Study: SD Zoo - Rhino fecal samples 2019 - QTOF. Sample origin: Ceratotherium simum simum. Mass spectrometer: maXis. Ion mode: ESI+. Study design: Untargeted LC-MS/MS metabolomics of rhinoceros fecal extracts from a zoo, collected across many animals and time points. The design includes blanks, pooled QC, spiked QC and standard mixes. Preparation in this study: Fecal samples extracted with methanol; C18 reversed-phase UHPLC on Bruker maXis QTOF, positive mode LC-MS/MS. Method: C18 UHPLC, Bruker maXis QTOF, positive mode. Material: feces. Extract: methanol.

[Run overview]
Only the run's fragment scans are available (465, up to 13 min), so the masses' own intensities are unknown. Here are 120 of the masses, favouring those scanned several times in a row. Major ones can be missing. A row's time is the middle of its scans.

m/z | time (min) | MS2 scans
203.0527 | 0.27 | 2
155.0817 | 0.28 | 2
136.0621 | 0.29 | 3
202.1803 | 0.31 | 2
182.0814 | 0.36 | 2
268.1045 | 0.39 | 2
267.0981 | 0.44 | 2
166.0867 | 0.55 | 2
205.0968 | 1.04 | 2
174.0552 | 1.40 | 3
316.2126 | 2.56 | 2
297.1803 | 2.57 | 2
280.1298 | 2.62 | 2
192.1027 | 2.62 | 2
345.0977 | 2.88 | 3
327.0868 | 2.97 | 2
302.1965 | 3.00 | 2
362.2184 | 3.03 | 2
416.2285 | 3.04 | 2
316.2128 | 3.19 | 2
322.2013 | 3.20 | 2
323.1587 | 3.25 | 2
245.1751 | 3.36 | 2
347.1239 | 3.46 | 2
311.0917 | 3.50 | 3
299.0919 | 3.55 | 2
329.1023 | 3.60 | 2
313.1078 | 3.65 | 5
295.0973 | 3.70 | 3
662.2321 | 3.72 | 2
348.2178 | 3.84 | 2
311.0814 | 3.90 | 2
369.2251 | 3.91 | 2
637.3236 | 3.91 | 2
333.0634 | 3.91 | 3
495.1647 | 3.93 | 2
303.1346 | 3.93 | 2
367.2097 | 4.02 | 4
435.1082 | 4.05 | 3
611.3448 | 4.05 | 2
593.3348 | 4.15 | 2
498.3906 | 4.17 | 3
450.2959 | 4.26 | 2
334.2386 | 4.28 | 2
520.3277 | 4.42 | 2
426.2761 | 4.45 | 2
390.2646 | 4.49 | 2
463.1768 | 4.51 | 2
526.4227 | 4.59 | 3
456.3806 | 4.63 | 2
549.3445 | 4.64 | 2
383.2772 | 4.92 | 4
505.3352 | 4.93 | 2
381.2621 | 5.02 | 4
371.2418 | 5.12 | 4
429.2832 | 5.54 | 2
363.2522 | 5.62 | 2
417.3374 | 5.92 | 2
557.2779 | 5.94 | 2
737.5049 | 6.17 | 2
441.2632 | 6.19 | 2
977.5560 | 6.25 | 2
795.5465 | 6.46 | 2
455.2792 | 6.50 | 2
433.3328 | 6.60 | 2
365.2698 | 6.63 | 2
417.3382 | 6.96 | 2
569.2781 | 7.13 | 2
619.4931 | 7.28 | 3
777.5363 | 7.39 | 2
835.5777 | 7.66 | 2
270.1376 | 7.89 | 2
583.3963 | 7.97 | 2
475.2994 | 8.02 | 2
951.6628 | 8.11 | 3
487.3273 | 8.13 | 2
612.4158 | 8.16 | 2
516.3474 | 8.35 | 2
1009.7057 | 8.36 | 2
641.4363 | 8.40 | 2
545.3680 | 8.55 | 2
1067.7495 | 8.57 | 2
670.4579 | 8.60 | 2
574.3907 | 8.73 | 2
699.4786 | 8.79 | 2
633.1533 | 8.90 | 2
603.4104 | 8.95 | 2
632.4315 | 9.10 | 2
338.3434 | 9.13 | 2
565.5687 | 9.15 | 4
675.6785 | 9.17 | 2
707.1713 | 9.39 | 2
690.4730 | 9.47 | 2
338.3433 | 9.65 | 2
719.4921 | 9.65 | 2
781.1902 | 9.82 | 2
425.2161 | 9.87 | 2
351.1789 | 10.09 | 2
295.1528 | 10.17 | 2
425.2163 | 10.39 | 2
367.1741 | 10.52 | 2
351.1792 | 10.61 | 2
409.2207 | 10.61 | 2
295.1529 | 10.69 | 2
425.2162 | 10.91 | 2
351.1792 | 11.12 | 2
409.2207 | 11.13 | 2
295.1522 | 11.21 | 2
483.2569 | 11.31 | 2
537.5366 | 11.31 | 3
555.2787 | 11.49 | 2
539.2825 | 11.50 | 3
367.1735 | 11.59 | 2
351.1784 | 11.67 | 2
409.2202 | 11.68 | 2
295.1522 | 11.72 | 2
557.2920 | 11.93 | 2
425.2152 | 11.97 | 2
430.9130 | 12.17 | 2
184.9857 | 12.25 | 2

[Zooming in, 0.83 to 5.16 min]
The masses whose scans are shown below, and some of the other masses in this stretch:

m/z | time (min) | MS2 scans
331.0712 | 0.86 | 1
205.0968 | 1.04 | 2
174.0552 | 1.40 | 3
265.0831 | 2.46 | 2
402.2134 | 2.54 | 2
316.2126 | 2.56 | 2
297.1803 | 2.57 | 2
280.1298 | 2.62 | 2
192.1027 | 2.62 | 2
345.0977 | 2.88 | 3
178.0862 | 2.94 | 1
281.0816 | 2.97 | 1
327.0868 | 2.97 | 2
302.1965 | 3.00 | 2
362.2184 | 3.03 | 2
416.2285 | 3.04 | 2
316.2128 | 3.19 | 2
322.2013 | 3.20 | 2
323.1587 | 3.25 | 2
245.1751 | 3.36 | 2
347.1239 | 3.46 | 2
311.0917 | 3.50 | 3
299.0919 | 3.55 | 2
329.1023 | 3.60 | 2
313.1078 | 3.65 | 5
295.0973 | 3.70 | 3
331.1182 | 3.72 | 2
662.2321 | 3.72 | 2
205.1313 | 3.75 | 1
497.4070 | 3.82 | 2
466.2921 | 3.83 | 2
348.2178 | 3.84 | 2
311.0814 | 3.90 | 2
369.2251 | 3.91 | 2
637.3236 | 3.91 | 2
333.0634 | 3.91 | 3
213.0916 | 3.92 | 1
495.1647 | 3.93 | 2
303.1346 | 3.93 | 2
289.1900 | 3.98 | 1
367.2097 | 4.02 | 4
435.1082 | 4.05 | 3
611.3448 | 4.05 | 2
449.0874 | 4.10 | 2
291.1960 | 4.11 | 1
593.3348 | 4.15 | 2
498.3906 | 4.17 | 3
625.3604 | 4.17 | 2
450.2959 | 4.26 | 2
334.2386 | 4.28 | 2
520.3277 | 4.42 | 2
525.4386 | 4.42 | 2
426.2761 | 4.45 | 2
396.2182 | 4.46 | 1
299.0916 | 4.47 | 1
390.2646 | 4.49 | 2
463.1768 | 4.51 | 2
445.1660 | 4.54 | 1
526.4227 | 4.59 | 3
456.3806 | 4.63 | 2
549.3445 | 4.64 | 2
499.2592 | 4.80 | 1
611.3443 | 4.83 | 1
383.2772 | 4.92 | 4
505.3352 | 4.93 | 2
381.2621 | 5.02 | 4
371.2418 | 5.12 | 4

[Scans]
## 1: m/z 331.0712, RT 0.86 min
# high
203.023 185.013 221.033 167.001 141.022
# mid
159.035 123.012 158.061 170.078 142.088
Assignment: Reads as metal adduct ion.

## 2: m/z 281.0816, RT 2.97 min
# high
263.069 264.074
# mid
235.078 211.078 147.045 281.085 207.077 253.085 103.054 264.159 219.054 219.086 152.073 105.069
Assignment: Ion C17H13O4+, likely [M+H]+ of C17H12O4; structure open. A better scan would help confirm this.
Annotated peaks:
  281.085 C17H13O4+ (precursor)
  263.069 C17H11O3+ (H2O lost)
  253.085 C16H13O3+ (CO lost)
  235.078 C16H11O2+ (CH2O2 lost)
  147.045 C9H7O2+ (C8H6O2 lost)
  103.054 C8H7+ (C9H6O4 lost)

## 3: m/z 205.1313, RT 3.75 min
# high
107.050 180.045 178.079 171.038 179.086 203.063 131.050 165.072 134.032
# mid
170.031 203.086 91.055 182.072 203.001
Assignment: Unassigned.

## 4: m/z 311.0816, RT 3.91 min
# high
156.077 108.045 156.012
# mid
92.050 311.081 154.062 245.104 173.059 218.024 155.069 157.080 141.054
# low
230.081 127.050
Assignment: [M+H]+ of C12H14N4O4S, probably Sulfadimethoxine, COc1cc(NS(=O)(=O)c2ccc(N)cc2)nc(OC)n1.
Structure candidates for C12H14N4O4S [M+H]+, most likely first:
  0.79 Sulfadimethoxine, COc1cc(NS(=O)(=O)c2ccc(N)cc2)nc(OC)n1
  0.09 sulphamoprine, COc1cc(OC)nc(NS(=O)(=O)c2ccc(N)cc2)n1
  0.05 Sulfadoxine, COc1ncnc(NS(=O)(=O)c2ccc(N)cc2)c1OC
  0.07 other
Annotated peaks:
  311.081 C12H15N4O4S+ (precursor)
  245.104 C12H13N4O2+ (H2O2S lost)
  218.024 C6H8N3O4S+ (C6H7N lost)
  156.077 C6H10N3O2+ (C6H5NO2S lost)
  156.012 C6H6NO2S+ (C6H9N3O2 lost)
  154.062 C6H8N3O2+ (C6H7NO2S lost)
  127.050 C5H7N2O2+ (C7H8N2O2S lost)
  108.045 C6H6NO+
  92.050 C6H6N+

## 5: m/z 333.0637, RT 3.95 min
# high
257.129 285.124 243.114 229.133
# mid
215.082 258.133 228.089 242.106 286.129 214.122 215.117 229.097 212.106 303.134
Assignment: Comes out with scan 4, and the two masses fit one molecule, C12H14N4O4S, as [M+H]+ there and [M+Na]+ here. So this ion is probably C12H14N4NaO4S+.

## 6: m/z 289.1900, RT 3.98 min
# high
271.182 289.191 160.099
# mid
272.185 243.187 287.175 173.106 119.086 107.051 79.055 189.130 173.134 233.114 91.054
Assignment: Precursor loses H2O to 271.182. Tentative formulas, best first: C17H25N2O2+, score 0.84. The first would be C17H24N2O2 as [M+H]+. If C17H25N2O2+: assigned product ions: 271.182 C17H23N2O+, 243.187 C16H23N2+, 173.134 C13H17+, 119.086 C9H11+, 107.051 C7H7O+, 91.054 C7H7+, 79.055 C6H7+.

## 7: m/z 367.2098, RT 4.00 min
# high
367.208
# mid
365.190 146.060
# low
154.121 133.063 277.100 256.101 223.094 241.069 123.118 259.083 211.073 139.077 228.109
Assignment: Best ion formula, uncertain: C18H32NaO6+. A better scan would help confirm this.

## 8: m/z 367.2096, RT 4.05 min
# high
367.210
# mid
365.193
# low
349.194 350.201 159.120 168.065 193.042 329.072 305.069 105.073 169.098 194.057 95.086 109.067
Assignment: Best ion formula, uncertain: C18H32NaO6+. A better scan would help confirm this.

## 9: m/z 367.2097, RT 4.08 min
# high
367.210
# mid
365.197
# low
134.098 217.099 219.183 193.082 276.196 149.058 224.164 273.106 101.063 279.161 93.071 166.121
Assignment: Best ion formula, uncertain: C18H32NaO6+. A better scan would help confirm this.

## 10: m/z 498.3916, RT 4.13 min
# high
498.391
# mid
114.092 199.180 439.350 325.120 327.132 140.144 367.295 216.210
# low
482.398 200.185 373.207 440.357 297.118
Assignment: Low-mass fragments fit 140.144 C9H18N+.

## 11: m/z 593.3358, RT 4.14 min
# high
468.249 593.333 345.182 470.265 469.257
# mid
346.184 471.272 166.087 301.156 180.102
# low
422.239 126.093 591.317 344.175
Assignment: Tentatively Urobilinogen, CCC1=C(C)C(Cc2[nH]c(Cc3[nH]c(CC4NC(=O)C(C)=C4CC)c(C)c3CCC(=O)O)c(CCC(=O)O)c2C)NC1=O (C33H44N4O6, [M+H]+).
Structure candidates for C33H44N4O6 [M+H]+, most likely first:
  0.58 Urobilinogen, CCC1=C(C)C(Cc2[nH]c(Cc3[nH]c(CC4NC(=O)C(C)=C4CC)c(C)c3CCC(=O)O)c(CCC(=O)O)c2C)NC1=O
  0.04 CCC=C(C)C(Cc1[nH]c(C=C2N=C(CC3NC(=O)C(C)=C3CC)C(C)=C2CCC(=O)O)c(CCC(=O)O)c1C)NC=O
  0.04 CCC1=C(C)C(Cc2[nH]c(Cc3[nH]c(CC4NC(=O)C(CC)=C4C)c(C)c3CCC(=O)O)c(CCC(=O)O)c2C)NC1=O
  0.34 other
Annotated peaks:
  593.333 C33H45N4O6+ (precursor)
  471.272 C28H39O6+ (C5H6N4 lost)
  470.265 C26H36N3O5+ (C7H9NO lost)
  469.257 C28H37O6+ (C5H8N4 lost)
  468.249 C26H34N3O5+ (C7H11NO lost)
  345.182 C19H25N2O4+
  301.156 C17H21N2O3+
  180.102 C10H14NO2+
  166.087 C9H12NO2+
  126.093 C7H12NO+

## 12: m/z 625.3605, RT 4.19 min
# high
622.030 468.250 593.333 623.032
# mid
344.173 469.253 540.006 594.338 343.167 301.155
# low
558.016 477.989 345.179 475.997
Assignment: The ion is C34H49N4O7+. A better scan would help confirm this. Much of the strong signal is not assigned to this ion.

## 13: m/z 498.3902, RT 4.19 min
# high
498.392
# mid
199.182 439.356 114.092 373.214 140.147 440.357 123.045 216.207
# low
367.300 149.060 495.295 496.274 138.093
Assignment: Low-mass fragments fit 138.093 C8H12NO+. Tentative formulas, best first: C27H52N3O5+, score 0.09.

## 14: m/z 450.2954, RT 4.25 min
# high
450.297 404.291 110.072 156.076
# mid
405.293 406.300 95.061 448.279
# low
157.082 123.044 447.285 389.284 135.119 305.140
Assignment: Ion C24H40N3O5+, likely [M+H]+ of C24H39N3O5; structure open.
Annotated peaks:
  450.297 C24H40N3O5+ (precursor)
  404.291 C23H38N3O3+ (CH2O2 lost)
  389.284 C23H37N2O3+ (CH3NO2 lost)
  305.140 C17H21O5+ (C7H19N3 lost)
  156.076 C6H10N3O2+
  135.119 C10H15+
  123.044 C7H7O2+
  110.072 C5H8N3+
  95.061 C5H7N2+

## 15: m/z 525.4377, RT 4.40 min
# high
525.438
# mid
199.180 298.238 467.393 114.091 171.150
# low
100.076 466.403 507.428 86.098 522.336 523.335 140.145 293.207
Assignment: Precursor loses H2O to 507.428. Low-mass fragments fit 140.145 C9H18N+, 86.098 C5H12N+. Commonly read as 86.098 (leucine or isoleucine immonium), though other structures fit. Tentative formulas, best first: C29H57N4O4+, score 0.32.

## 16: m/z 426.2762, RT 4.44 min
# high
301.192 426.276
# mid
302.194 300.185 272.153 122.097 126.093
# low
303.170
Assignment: Best ion formula, uncertain: C25H36N3O3+.
Annotated peaks:
  426.276 C25H36N3O3+ (precursor)
  301.192 C18H25N2O2+ (C7H11NO lost)
  126.093 C7H12NO+
  122.097 C8H12N+

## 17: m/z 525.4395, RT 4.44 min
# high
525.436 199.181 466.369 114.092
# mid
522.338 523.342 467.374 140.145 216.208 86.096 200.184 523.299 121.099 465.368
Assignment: Precursor loses C3H9N to 466.369. Low-mass fragments fit 140.145 C9H18N+, 86.096 C5H12N+. Commonly read as 86.096 (leucine or isoleucine immonium), though other structures fit.

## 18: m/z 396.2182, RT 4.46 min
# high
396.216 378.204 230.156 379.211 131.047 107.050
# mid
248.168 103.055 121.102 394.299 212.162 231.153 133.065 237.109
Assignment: Best ion formula, uncertain: C24H30NO4+.
Annotated peaks:
  396.216 C24H30NO4+ (precursor)
  378.204 C24H28NO3+ (H2O lost)
  248.168 C15H22NO2+ (C9H8O2 lost)
  230.156 C15H20NO+ (C9H10O3 lost)
  133.065 C9H9O+
  121.102 C9H13+
  107.050 C7H7O+
  103.055 C8H7+

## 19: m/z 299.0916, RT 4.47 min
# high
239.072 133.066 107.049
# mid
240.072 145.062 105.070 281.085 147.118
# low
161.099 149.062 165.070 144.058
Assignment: Ion C17H15O5+, likely [M+H]+ of C17H14O5; structure open.
Annotated peaks:
  239.072 C15H11O3+ (C2H4O2 lost)
  133.066 C9H9O+ (C8H6O4 lost)
  107.049 C7H7O+ (C10H8O4 lost)
  105.070 C8H9+ (C9H6O5 lost)

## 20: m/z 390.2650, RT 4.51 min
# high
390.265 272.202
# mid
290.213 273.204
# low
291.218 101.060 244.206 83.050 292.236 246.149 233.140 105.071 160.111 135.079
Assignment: Ion C23H36NO4+, likely [M+H]+ of C23H35NO4; structure open.
Annotated peaks:
  390.265 C23H36NO4+ (precursor)
  290.213 C18H28NO2+ (C5H8O2 lost)
  272.202 C18H26NO+ (C5H10O3 lost)
  246.149 C15H20NO2+ (C8H16O2 lost)
  244.206 C17H26N+ (C6H10O4 lost)
  105.071 C8H9+
  101.060 C5H9O2+
  83.050 C5H7O+

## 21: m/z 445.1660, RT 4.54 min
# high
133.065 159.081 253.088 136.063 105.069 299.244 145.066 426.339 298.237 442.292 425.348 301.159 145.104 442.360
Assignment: Best ion formula, uncertain: C27H25O6+. A better scan would help confirm this.
Annotated peaks:
  301.159 C22H21O+ (C5H4O5 lost)
  253.088 C16H13O3+ (C11H12O3 lost)
  159.081 C11H11O+
  145.066 C10H9O+
  133.065 C9H9O+
  105.069 C8H9+

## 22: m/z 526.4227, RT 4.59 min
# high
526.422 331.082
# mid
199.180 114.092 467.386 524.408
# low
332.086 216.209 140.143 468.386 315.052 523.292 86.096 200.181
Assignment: Best ion formula, uncertain: C29H56N3O5+. This spectrum alone may not be enough to confirm it.
Annotated peaks:
  526.422 C29H56N3O5+ (precursor)
  467.386 C27H51N2O4+ (C2H5NO lost)
  216.209 C11H26N3O+
  199.180 C11H23N2O+
  140.143 C9H18N+
  114.092 C6H12NO+
  86.096 C5H12N+

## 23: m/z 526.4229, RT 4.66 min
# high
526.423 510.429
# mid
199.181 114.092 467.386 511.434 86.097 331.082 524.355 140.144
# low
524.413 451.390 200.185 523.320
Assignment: Low-mass fragments fit 140.144 C9H18N+, 86.097 C5H12N+. Commonly read as 86.097 (leucine or isoleucine immonium), though other structures fit. Tentative formulas, best first: C29H56N3O5+, score 0.08.

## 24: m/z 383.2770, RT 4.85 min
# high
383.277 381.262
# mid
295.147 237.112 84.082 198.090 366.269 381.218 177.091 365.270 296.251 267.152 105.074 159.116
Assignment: Best ion formula, uncertain: C20H40NaO5+. A better scan would help confirm this.

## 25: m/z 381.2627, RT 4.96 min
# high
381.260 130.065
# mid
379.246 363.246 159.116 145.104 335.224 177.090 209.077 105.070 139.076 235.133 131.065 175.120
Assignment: Best ion formula, uncertain: C20H38NaO5+. A better scan would help confirm this.

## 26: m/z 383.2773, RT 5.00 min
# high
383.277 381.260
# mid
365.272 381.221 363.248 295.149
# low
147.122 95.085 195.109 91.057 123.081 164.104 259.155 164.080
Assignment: The ion is C22H39O5+. A better scan would help confirm this.

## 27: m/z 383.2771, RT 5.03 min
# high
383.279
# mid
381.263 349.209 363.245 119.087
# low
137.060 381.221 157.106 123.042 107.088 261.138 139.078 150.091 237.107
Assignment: Best ion formula, uncertain: C20H40NaO5+. A better scan would help confirm this.

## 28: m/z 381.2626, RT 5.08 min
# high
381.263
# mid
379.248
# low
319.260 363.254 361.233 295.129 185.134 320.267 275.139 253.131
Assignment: Best ion formula, uncertain: C20H38NaO5+. A better scan would help confirm this.

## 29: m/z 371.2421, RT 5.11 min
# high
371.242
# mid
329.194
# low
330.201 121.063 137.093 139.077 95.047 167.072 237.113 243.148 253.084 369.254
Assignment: Best ion formula, uncertain: C18H36NaO6+. A better scan would help confirm this.
Annotated peaks:
  371.242 C18H36NaO6+ (precursor)
  329.194 C15H30NaO6+ (C3H6 lost)
  139.077 C8H11O2+
  137.093 C7H14NaO+
  121.063 C6H10NaO+
  95.047 C4H8NaO+

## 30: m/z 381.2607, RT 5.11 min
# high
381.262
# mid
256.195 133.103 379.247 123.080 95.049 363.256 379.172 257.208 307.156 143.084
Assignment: Best ion formula, uncertain: C23H35F2O2+. A better scan would help confirm this.

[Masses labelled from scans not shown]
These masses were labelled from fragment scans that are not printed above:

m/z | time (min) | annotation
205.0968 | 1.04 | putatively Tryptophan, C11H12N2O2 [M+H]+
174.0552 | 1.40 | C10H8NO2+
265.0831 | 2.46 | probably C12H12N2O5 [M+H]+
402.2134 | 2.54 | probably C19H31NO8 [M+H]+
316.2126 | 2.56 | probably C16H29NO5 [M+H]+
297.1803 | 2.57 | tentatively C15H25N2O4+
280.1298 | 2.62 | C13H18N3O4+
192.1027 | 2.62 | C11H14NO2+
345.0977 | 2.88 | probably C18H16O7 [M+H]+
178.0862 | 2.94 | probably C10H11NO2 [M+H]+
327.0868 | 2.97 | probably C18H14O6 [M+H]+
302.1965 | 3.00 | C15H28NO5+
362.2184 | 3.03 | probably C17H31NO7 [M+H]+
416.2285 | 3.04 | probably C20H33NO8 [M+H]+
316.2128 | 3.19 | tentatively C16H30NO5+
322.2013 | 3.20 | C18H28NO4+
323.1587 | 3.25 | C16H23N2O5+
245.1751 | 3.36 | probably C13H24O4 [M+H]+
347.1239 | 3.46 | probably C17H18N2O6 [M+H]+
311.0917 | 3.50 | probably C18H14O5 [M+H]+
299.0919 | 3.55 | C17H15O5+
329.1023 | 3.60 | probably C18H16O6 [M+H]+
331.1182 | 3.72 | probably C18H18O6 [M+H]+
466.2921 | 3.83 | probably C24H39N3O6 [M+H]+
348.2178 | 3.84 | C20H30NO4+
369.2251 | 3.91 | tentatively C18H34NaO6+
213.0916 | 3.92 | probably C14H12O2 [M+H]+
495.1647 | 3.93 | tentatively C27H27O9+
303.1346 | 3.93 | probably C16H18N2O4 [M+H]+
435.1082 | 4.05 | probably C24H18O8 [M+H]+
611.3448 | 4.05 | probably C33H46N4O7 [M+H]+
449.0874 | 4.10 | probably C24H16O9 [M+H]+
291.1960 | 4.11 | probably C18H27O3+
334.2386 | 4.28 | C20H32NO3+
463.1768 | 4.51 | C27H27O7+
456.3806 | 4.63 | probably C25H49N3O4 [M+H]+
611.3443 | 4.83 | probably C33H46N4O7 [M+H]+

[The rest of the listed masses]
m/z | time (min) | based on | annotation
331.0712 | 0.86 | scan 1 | probably a metal adduct ion
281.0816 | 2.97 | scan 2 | probably C17H12O4 [M+H]+
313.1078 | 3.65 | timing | probably [M+H-H2O]+ of the molecule that gives 331.1182 (C18H18O6)
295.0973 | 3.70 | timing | probably [M+H-2H2O]+ of the molecule that gives 331.1182 (C18H18O6)
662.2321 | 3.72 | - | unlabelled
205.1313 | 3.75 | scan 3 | unlabelled
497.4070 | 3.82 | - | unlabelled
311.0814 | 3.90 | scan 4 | likely Sulfadimethoxine, C12H14N4O4S [M+H]+, often an added standard
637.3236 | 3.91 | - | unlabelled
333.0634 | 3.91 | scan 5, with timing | probably [M+Na]+ of the molecule that gives 311.0814 (likely Sulfadimethoxine), often an added standard
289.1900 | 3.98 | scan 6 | unlabelled
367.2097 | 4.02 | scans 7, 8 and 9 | tentatively C18H32NaO6+
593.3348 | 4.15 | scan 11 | tentatively Urobilinogen, C33H44N4O6 [M+H]+
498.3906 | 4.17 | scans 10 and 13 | unlabelled
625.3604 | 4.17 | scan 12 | probably C34H49N4O7+ (the spectrum may be mixed)
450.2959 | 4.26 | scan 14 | probably C24H39N3O5 [M+H]+
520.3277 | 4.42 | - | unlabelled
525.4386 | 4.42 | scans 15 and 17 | unlabelled
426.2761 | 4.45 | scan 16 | tentatively C25H36N3O3+
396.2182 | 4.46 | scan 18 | tentatively C24H30NO4+
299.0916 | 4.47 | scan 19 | probably C17H14O5 [M+H]+
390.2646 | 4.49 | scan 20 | probably C23H35NO4 [M+H]+
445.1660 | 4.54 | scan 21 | tentatively C27H25O6+
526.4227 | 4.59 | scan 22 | tentatively C29H56N3O5+
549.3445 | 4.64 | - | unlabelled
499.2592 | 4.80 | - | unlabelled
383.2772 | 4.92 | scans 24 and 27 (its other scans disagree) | tentatively C20H40NaO5+
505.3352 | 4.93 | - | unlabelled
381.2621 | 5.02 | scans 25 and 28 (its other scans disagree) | tentatively C20H38NaO5+
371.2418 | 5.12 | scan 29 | tentatively C18H36NaO6+

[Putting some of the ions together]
- At 3.72 min, 3 masses probably come from one molecule, C18H18O6: 331.1182 [M+H]+, 313.1078 [M+H-H2O]+ and 295.0973 [M+H-2H2O]+.
- At 3.90 min, 2 masses probably come from one molecule, likely Sulfadimethoxine (C12H14N4O4S), often an added standard: 311.0814 [M+H]+ and 333.0634 [M+Na]+.